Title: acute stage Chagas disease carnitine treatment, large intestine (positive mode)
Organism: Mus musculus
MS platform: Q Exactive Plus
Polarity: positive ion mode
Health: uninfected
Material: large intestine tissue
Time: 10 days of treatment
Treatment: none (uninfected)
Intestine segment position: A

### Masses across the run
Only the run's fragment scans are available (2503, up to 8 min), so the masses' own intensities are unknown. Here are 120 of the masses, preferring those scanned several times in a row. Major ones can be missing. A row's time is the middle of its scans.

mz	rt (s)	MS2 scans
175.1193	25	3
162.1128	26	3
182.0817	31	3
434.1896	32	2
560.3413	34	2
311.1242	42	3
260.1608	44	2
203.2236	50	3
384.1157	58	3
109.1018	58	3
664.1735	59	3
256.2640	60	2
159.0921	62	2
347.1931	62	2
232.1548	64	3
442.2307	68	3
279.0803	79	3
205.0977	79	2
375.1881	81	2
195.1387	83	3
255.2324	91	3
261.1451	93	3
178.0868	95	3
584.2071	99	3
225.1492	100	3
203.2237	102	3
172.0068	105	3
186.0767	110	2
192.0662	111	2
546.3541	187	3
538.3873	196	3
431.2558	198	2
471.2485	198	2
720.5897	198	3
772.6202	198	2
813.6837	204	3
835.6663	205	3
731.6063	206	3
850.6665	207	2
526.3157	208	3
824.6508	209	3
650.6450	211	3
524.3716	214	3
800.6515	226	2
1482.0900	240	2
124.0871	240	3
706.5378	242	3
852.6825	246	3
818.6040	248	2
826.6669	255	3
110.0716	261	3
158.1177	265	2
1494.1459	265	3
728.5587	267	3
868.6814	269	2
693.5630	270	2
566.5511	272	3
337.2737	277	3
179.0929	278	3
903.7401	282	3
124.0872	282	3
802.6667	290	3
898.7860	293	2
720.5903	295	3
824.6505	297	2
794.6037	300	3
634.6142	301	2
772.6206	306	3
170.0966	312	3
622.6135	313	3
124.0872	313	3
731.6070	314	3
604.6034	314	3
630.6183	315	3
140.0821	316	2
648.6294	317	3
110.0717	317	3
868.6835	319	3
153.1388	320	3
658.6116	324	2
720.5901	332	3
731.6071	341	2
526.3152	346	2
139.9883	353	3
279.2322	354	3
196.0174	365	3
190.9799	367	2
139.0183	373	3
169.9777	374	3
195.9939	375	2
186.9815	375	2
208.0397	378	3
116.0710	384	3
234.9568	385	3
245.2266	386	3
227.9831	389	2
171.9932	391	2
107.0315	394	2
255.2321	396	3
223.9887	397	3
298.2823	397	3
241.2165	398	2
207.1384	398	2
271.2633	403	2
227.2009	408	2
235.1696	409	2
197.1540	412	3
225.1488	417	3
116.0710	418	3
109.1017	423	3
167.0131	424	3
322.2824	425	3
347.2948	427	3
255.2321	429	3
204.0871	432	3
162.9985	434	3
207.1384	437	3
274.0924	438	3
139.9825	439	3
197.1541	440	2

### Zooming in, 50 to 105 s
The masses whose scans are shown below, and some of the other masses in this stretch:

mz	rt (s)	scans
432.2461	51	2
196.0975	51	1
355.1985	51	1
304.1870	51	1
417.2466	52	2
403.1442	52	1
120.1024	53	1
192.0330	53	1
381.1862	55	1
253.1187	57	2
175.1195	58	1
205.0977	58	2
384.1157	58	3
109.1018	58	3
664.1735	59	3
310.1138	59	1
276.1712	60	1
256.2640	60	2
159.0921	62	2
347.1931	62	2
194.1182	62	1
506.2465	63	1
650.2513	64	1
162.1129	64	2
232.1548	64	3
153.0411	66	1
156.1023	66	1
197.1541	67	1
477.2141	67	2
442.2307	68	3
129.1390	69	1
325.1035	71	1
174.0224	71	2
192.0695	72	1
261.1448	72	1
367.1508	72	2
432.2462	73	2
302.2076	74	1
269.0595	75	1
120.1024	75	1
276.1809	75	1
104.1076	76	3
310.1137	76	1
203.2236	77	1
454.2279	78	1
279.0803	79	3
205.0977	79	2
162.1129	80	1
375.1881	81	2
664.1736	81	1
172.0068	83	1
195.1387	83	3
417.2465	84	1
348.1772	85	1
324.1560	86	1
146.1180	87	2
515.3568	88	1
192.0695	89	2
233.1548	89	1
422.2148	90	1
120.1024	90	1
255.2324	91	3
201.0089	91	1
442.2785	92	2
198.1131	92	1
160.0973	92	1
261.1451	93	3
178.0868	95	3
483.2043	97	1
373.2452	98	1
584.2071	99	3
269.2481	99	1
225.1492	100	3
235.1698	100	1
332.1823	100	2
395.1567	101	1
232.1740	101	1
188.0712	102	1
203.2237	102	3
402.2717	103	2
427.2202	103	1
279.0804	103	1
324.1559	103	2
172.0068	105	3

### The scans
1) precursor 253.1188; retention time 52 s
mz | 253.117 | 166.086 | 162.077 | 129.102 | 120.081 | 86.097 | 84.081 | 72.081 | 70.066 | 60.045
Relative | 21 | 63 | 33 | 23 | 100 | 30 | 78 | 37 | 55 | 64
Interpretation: Level 3: C12H16N2O4 | [M+H]+ | Ser-phe or isomer | NC(CO)C(=O)NC(Cc1ccccc1)C(=O)O. Belongs to Organic acids and derivatives / Carboxylic acids and derivatives.

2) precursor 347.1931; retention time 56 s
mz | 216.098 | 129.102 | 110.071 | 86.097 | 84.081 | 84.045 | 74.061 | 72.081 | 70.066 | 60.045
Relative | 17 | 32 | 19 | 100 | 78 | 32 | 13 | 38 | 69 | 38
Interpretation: Ion C14H27N4O6+, likely [M+H]+ of C14H26N4O6; structure open. Confidence 0.91.

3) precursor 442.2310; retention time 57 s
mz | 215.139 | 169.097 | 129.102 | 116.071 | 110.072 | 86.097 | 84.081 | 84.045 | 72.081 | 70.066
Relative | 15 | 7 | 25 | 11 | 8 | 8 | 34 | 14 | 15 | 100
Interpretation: Assigned product ions: 129.102 C6H13N2O+, 84.081 C5H10N+, 72.081 C4H10N+, 70.066 C4H8N+. Ion C19H32N5O7+, likely [M+H]+ of C19H31N5O7; structure open. Confidence 0.94. Class: Polypeptides.

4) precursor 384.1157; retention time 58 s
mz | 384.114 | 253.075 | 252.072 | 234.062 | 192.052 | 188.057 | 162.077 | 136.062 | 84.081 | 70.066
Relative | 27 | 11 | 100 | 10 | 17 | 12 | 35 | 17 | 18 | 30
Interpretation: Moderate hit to S-N6-succinyladenosine, O=C(O)CC(Nc1ncnc2c1ncn2C1OC(CO)C(O)C1O)C(=O)O; C14H17N5O8 as [M+H]+. The formula is firmer than the structure. (Purine nucleosides)

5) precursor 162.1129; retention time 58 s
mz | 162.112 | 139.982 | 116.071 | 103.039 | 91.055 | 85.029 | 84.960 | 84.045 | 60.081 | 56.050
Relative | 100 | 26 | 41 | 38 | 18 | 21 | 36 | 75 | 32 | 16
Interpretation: The ion is C7H16NO3+. Confidence 0.94.

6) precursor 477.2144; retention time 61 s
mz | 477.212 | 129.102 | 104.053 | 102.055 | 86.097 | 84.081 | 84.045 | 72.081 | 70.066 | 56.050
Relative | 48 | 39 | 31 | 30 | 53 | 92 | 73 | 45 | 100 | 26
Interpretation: The ion is C18H33N6O7S+. Confidence 0.98. Class: Polypeptides.

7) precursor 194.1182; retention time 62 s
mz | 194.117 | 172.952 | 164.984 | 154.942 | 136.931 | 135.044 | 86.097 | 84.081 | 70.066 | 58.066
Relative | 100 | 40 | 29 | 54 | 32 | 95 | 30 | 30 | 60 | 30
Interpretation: The ion is C11H16NO2+. Confidence 0.97.
Structure candidates, most likely first: 0.07 Mescaline, COc1cc(CCN)cc(OC)c1OC as [M+H-H2O]+ | 0.04 1,3-Benzodioxolylbutanamine, CCC(N)Cc1ccc2c(c1)OCO2 as [M+H]+ | 0.03 2-(2,3-dihydro-1,4-benzodioxin-3-yl)propan-1-amine, CC(CN)C1COc2ccccc2O1 as [M+H]+ | 0.86 other

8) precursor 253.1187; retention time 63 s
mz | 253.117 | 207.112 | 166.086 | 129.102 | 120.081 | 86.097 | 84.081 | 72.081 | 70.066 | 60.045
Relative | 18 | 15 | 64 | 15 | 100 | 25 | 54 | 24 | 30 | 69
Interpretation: C12H16N2O4, [M+H]+: Ser-phe or an isomer (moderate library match). NC(CO)C(=O)NC(Cc1ccccc1)C(=O)O. (Organic acids and derivatives / Carboxylic acids and derivatives)

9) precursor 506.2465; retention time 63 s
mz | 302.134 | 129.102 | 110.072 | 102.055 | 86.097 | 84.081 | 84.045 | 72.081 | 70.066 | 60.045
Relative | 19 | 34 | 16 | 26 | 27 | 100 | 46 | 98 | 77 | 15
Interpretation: Tentative composition C20H36N5O10+. This scan alone may not settle the call. Confidence 0.65.

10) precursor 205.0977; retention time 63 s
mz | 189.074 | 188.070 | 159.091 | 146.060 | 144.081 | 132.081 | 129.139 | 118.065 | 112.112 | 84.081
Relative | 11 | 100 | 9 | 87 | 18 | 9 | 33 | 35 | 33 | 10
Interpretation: Peaks explained: 188.070 C11H10NO2+, 146.060 C9H8NO+, 144.081 C10H10N+, 118.065 C8H8N+. Tentative: Tryptophan (C11H12N2O2, [M+H]+), NC(Cc1c[nH]c2ccccc12)C(=O)O, or a close isomer. Alternative with the same formula: O=C(O)CNCc1c[nH]c2ccccc12. Class: Organoheterocyclic compounds / Indoles and derivatives.

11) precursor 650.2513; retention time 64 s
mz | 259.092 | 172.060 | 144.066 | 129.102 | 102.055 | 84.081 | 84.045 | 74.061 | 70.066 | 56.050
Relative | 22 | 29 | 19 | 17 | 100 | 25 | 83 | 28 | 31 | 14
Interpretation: Assigned product ions: 172.060 C7H10NO4+, 102.055 C4H8NO2+, 84.045 C4H6NO+, 70.066 C4H8N+. Ion C25H40N5O15+, likely [M+H]+ of C25H39N5O15; structure open. Confidence 0.96. Class: Polypeptides.
Structure candidates for C25H39N5O15 [M+H]+, most likely first: 0.19 CC(=O)NC(CCC(=O)O)C(=O)NC(CCC(=O)O)C(=O)NC(CCC(=O)O)C(=O)NC(C(=O)NC(C(=O)O)C(C)O)C(C)O (in silico) | 0.81 other

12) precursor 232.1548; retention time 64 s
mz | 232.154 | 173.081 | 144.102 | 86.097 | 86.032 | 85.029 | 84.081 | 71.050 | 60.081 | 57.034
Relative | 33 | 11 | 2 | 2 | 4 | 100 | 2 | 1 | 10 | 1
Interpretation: CAR 4:0, C11H21NO4, [M+H]+ (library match). Class: acylcarnitine.

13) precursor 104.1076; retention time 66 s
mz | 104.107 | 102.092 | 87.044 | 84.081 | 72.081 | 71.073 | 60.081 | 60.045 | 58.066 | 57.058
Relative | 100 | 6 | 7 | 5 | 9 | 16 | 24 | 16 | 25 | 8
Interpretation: The ion is C5H14NO+. Confidence 0.92.

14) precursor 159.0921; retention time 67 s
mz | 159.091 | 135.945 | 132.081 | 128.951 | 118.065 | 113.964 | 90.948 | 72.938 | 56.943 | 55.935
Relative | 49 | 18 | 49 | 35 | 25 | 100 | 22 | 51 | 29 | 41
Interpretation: Precursor loses HCN to 132.081. Tentative composition C10H11N2+. The call may need more than this one scan. Much of the strong signal is not assigned to this ion.

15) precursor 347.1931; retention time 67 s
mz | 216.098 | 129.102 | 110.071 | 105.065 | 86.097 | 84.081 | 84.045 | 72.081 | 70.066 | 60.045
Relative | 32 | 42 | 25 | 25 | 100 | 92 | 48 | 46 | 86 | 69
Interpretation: Ion C14H27N4O6+, likely [M+H]+ of C14H26N4O6; structure open. Confidence 0.90.

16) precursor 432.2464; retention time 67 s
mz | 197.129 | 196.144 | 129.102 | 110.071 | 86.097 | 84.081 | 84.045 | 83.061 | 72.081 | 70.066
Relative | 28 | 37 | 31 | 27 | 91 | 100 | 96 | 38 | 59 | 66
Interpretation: Ion C18H34N5O7+, likely [M+H]+ of C18H33N5O7; structure open. Confidence 0.98.
Structure candidates for C18H33N5O7 [M+H]+, most likely first: 0.14 CC(C)CC(NC(=O)C(N)CCC(N)=O)C(=O)NC(C)C(=O)NC(C(=O)O)C(C)O (in silico) | 0.04 CCC(C)C(NC(=O)C(N)CCC(N)=O)C(=O)NC(C)C(=O)NC(C(=O)O)C(C)O (in silico) | 0.82 other

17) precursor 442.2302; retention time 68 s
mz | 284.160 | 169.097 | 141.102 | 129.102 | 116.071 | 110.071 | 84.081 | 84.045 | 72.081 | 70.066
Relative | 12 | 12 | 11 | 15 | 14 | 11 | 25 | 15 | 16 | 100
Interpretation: Ion C19H32N5O7+, likely [M+H]+ of C19H31N5O7; structure open. Confidence 0.95. Class: Polypeptides.

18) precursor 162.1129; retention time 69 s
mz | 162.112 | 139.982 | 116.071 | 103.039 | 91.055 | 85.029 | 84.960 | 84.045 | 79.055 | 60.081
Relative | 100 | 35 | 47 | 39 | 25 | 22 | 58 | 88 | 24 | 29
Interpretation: Fragments: 116.071 C5H10NO2+, 103.039 C4H7O3+, 84.045 C4H6NO+. The ion is C7H16NO3+. Confidence 0.94.

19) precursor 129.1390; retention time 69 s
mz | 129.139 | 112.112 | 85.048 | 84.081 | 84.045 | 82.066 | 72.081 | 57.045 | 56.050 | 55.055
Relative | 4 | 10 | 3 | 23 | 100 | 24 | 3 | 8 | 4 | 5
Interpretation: Precursor loses C2H7N to 84.081. Ion C7H17N2+, likely [M+H]+ of C7H16N2; structure open. Much of the strong signal is not assigned to this ion.

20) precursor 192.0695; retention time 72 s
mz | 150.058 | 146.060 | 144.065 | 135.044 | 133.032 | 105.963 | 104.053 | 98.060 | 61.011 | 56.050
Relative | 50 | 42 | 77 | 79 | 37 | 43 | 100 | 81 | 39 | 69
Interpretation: Best structure, with high confidence: N-acetyl-dl-methionine, CSCCC(NC(C)=O)C(=O)O (C7H13NO3S, [M+H]+). Confidence 0.95. Class: Carboxylic acids and derivatives.
Structure candidates for C7H13NO3S [M+H]+, most likely first: 0.95 N-acetyl-dl-methionine, CSCCC(NC(C)=O)C(=O)O | 0.05 other

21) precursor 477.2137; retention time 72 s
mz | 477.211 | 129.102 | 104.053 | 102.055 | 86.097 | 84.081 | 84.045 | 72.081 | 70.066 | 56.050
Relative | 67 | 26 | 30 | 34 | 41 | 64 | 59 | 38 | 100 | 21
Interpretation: Peaks explained: 86.097 C5H12N+, 84.081 C5H10N+, 84.045 C4H6NO+, 70.066 C4H8N+. Ion C18H33N6O7S+, likely [M+H]+ of C18H32N6O7S; structure open. Confidence 0.95. Class: Polypeptides.
Structure candidates for C18H32N6O7S [M+H]+, most likely first: 0.11 CSCCC(NC(C)=O)C(=O)NC(CCC(=O)O)C(=O)NC(CCCNC(=N)N)C(=O)O (in silico) | 0.89 other

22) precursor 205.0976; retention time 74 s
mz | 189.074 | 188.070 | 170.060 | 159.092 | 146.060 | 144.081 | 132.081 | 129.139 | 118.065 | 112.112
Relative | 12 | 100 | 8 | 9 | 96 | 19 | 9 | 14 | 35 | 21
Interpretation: Peaks explained: 188.070 C11H10NO2+, 146.060 C9H8NO+, 118.065 C8H8N+. Putatively Tryptophan (C11H12N2O2, [M+H]+): [nH]1cc(CC(N)C(=O)O)c2ccccc12. (Indoles and derivatives)

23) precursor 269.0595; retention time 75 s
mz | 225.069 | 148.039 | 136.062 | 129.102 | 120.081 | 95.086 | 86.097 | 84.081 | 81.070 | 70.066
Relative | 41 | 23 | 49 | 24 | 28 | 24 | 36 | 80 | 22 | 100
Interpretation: Low-mass fragments fit 120.081 C8H10N+, 95.086 C7H11+, 84.081 C5H10N+, 81.070 C6H9+, 70.066 C4H8N+. Commonly read as 120.081 (phenylalanine immonium), 84.081 (lysine or pipecolate immonium), 70.066 (proline immonium), though other structures fit.

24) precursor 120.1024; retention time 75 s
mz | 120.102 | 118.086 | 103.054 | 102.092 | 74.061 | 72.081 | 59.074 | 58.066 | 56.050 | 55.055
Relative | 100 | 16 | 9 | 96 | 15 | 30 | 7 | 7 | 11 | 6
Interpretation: The ion is C5H14NO2+. Confidence 0.98.

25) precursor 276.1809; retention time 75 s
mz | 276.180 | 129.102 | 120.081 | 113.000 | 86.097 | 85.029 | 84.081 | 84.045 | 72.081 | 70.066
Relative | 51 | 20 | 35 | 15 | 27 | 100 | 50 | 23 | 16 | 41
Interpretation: Peaks explained: 85.029 C4H5O2+, 84.081 C5H10N+. Tentatively the lipid CAR 6:0;O (C13H25NO5, [M+H]+). Confidence 0.61.

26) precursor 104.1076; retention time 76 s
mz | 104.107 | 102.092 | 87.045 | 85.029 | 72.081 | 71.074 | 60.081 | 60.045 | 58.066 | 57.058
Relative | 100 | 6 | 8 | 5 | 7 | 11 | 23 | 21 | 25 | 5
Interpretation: The ion is C5H14NO+. Confidence 0.92.

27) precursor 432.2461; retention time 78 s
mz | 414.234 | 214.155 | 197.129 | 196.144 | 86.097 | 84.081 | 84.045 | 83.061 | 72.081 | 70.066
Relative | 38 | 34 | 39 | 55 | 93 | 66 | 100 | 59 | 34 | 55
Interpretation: Peaks explained: 86.097 C5H12N+, 84.045 C4H6NO+. Ion C18H34N5O7+, likely [M+H]+ of C18H33N5O7; structure open. Confidence 0.98.
Structure candidates for C18H33N5O7 [M+H]+, most likely first: 0.14 CC(C)CC(NC(=O)C(N)CCC(N)=O)C(=O)NC(C)C(=O)NC(C(=O)O)C(C)O (in silico) | 0.04 CCC(C)C(NC(=O)C(N)CCC(N)=O)C(=O)NC(C)C(=O)NC(C(=O)O)C(C)O (in silico) | 0.82 other

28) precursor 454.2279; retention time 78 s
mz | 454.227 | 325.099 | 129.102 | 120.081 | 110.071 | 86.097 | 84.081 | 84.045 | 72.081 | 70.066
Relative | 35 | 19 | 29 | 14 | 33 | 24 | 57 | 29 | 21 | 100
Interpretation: Tentative composition C18H33N5NaO7+. Confidence 0.63.
Structure candidates for C18H33N5O7 [M+Na]+, most likely first: 0.09 CC(C)CC(NC(=O)C(N)CCC(N)=O)C(=O)NC(C)C(=O)NC(C(=O)O)C(C)O (in silico) | 0.04 CCC(C)C(NC(=O)C(N)CCC(N)=O)C(=O)NC(C)C(=O)NC(C(=O)O)C(C)O (in silico) | 0.87 other

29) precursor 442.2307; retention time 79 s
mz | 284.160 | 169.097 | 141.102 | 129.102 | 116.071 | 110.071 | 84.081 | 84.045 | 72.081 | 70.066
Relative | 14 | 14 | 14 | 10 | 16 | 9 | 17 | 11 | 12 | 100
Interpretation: Assigned ions: 116.071 C5H10NO2+, 84.081 C5H10N+, 70.066 C4H8N+. Ion C19H32N5O7+, likely [M+H]+ of C19H31N5O7; structure open. Confidence 0.95. Class: Polypeptides.

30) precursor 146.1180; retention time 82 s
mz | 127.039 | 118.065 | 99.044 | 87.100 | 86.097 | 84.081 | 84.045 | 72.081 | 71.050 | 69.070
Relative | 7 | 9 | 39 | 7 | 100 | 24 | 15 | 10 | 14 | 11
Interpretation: Peaks explained: 86.097 C5H12N+, 84.081 C5H10N+, 84.045 C4H6NO+, 72.081 C4H10N+, 71.050 C4H7O+, 69.070 C5H9+. The ion is C7H16NO2+. Confidence 0.99. Class: Carboxylic acids and derivatives.

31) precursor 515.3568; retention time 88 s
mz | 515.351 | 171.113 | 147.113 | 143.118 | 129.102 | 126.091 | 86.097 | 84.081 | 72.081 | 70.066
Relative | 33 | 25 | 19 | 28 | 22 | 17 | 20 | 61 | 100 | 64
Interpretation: The ion is C24H47N6O6+. Confidence 1.00. Class: Polypeptides.

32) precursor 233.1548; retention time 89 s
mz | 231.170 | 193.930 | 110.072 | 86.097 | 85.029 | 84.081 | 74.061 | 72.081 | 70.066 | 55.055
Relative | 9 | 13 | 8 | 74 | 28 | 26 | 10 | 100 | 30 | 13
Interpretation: Low-mass fragments fit 86.097 C5H12N+, 85.029 C4H5O2+, 84.081 C5H10N+, 72.081 C4H10N+, 70.066 C4H8N+. Commonly read as 86.097 (leucine or isoleucine immonium), 84.081 (lysine or pipecolate immonium), 70.066 (proline immonium), though other structures fit.

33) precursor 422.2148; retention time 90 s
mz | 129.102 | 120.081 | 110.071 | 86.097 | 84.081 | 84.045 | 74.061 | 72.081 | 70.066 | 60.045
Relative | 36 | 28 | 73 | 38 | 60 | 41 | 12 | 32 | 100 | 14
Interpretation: Low-mass fragments fit 110.071 C5H8N3+, 86.097 C5H12N+, 84.081 C5H10N+, 84.045 C4H6NO+, 70.066 C4H8N+. Commonly read as 110.071 (histidine immonium), 86.097 (leucine or isoleucine immonium), 84.081 (lysine or pipecolate immonium), though other structures fit.

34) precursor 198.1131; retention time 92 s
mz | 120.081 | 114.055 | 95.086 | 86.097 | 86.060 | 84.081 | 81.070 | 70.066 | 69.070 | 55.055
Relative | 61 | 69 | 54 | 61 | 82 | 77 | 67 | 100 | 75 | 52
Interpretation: Precursor loses C5H7NO3 to 69.070. Tentative composition C10H16NO3+. Confidence 0.80.

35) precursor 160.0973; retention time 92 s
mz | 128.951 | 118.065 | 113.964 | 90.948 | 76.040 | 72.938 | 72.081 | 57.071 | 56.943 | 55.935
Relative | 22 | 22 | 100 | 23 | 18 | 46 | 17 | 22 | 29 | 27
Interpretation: Ion C7H14NO3+, likely [M+H]+ of C7H13NO3; structure open. Much of the strong signal is not assigned to this ion.

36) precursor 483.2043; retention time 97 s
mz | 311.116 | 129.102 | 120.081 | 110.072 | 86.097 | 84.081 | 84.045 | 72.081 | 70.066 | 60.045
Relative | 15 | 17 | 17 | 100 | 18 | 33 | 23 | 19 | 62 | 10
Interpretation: Ion C20H31N6O6S+, likely [M+H]+ of C20H30N6O6S; structure open. Confidence 0.94. Class: Carboxylic acids and derivatives.
Structure candidates for C20H30N6O6S [M+H]+, most likely first: 0.23 CSCCC(NC(C)=O)C(=O)NC(Cc1cnc[nH]1)C(=O)N1CCCC1C(=O)NCC(=O)O (in silico) | 0.77 other

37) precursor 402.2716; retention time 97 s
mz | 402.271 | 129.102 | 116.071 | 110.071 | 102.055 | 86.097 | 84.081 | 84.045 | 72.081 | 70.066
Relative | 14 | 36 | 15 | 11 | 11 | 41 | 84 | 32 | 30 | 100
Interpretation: Ion C18H36N5O5+, likely [M+H]+ of C18H35N5O5; structure open. Confidence 0.88. Class: Polypeptides. This scan alone may not settle the call.

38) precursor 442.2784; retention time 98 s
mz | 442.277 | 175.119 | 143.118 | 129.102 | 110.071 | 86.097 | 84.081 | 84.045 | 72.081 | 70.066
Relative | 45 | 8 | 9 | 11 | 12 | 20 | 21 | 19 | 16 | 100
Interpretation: Peaks explained: 86.097 C5H12N+, 84.081 C5H10N+, 70.066 C4H8N+. Ion C19H36N7O5+, likely [M+H]+ of C19H35N7O5; structure open. Confidence 0.95. Class: Polypeptides.

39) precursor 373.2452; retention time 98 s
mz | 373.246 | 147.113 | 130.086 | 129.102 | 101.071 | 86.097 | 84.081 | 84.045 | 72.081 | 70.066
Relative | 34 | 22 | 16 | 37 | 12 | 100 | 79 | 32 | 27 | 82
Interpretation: Peaks explained: 129.102 C6H13N2O+, 86.097 C5H12N+, 84.081 C5H10N+, 70.066 C4H8N+. Ion C17H33N4O5+, likely [M+H]+ of C17H32N4O5; structure open. Confidence 0.89. Class: Polypeptides.

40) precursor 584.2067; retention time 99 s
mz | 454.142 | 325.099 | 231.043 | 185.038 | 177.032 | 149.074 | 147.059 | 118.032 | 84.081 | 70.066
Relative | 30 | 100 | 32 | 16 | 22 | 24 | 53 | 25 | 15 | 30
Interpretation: Ion C21H38N5O10S2+, likely [M+H]+ of C21H37N5O10S2; structure open. Confidence 0.95.
Structure candidates for C21H37N5O10S2 [M+H]+, most likely first: 0.23 CC(C)(CO)C(O)C(=O)NCCC(=O)NCCSSCC(NC(=O)CCC(N)C(=O)O)C(=O)NCC(=O)O (in silico) | 0.77 other

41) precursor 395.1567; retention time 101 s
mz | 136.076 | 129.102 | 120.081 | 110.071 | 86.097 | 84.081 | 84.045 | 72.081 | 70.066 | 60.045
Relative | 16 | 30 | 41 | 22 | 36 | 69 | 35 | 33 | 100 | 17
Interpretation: [M+H]+ of C17H22N4O7; a weak lead is Asn-Asp-Phe, NC(=O)CC(N)C(=O)NC(CC(=O)O)C(=O)NC(Cc1ccccc1)C(=O)O or something close to it. This scan alone may not settle the call. Confidence 0.65.

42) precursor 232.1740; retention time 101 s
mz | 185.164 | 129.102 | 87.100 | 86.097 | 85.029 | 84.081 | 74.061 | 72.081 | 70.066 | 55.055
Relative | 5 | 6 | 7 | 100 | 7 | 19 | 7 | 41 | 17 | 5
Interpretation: Ion C11H23N2O3+, likely [M+H]+ of C11H22N2O3; structure open. Confidence 0.91. Class: Carboxylic acids and derivatives. What was isolated is the M+1 isotope of that ion.

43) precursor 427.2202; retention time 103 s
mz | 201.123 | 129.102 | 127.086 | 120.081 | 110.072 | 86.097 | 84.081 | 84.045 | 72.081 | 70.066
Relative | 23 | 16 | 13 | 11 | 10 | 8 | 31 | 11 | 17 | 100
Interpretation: Low-mass fragments fit 120.081 C8H10N+, 84.081 C5H10N+, 84.045 C4H6NO+, 72.081 C4H10N+, 70.066 C4H8N+. Commonly read as 84.081 (lysine or pipecolate immonium), 70.066 (proline immonium), though other structures fit.

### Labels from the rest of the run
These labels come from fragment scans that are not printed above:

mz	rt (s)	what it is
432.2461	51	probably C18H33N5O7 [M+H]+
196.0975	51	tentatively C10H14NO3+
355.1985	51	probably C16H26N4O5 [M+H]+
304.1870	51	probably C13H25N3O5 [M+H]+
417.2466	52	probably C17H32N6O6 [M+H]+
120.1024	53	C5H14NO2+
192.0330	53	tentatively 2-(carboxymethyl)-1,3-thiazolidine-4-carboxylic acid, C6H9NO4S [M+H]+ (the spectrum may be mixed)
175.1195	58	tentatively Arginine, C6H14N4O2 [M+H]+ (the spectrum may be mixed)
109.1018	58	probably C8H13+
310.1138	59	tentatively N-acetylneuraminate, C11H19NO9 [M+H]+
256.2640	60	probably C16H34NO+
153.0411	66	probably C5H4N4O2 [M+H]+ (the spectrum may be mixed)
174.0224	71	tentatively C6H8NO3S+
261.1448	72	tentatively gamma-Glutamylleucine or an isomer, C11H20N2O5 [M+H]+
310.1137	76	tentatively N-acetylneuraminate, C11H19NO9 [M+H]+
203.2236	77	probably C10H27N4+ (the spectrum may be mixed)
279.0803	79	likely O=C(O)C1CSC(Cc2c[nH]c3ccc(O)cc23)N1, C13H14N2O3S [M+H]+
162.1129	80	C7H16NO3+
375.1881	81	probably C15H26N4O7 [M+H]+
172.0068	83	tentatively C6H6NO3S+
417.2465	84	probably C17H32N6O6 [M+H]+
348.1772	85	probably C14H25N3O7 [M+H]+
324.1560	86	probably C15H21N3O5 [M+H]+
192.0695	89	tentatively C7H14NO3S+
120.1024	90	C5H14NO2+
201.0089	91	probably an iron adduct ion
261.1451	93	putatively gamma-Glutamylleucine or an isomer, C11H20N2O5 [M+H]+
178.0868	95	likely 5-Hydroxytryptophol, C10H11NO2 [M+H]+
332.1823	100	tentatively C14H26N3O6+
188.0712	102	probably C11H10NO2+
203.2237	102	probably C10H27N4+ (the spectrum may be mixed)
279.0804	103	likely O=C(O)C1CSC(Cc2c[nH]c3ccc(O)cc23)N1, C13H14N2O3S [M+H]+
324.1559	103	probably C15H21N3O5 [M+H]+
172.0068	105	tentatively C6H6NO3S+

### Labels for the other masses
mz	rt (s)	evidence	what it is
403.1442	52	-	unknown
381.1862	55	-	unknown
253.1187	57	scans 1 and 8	tentatively Ser-phe or an isomer, C12H16N2O4 [M+H]+
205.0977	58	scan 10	tentatively Tryptophan or an isomer, C11H12N2O2 [M+H]+
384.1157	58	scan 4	tentatively S-N6-succinyladenosine or an isomer, C14H17N5O8 [M+H]+
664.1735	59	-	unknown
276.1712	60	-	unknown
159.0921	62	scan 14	tentatively C10H11N2+ (the spectrum may be mixed)
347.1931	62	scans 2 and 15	probably C14H26N4O6 [M+H]+
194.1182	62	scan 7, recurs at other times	C11H16NO2+ (perhaps background, or a peak's tail)
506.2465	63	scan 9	tentatively C20H36N5O10+
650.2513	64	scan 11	probably C25H39N5O15 [M+H]+
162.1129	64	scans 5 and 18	C7H16NO3+
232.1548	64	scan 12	putatively CAR 4:0, C11H21NO4 [M+H]+
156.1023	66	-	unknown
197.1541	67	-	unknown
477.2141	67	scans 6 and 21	probably C18H32N6O7S [M+H]+
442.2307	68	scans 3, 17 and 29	probably C19H31N5O7 [M+H]+
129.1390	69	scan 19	probably C7H16N2 [M+H]+ (the spectrum may be mixed)
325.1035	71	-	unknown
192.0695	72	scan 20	N-acetyl-dl-methionine, C7H13NO3S [M+H]+
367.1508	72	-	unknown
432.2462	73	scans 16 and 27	probably C18H33N5O7 [M+H]+
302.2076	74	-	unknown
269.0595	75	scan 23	unknown
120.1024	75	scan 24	C5H14NO2+
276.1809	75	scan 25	tentatively CAR 6:0;O, C13H25NO5 [M+H]+
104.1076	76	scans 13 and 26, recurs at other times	C5H14NO+ (perhaps background, or a peak's tail)
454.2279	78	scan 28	tentatively C18H33N5NaO7+
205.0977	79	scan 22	putatively Tryptophan, C11H12N2O2 [M+H]+
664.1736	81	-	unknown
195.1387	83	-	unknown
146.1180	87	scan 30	C7H16NO2+
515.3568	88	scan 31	C24H47N6O6+
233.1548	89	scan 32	unknown
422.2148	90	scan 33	unknown
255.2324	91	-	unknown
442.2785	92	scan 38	probably C19H35N7O5 [M+H]+
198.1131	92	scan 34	tentatively C10H16NO3+
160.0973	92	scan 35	probably C7H13NO3 [M+H]+ (the spectrum may be mixed)
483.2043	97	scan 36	probably C20H30N6O6S [M+H]+
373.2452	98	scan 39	probably C17H32N4O5 [M+H]+
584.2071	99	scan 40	probably C21H37N5O10S2 [M+H]+
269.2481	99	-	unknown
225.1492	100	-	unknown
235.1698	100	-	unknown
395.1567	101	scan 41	tentatively Asn-Asp-Phe or an isomer, C17H22N4O7 [M+H]+
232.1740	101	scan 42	perhaps an isotope peak of C11H23N2O3+
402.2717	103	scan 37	probably C18H35N5O5 [M+H]+
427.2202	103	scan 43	unknown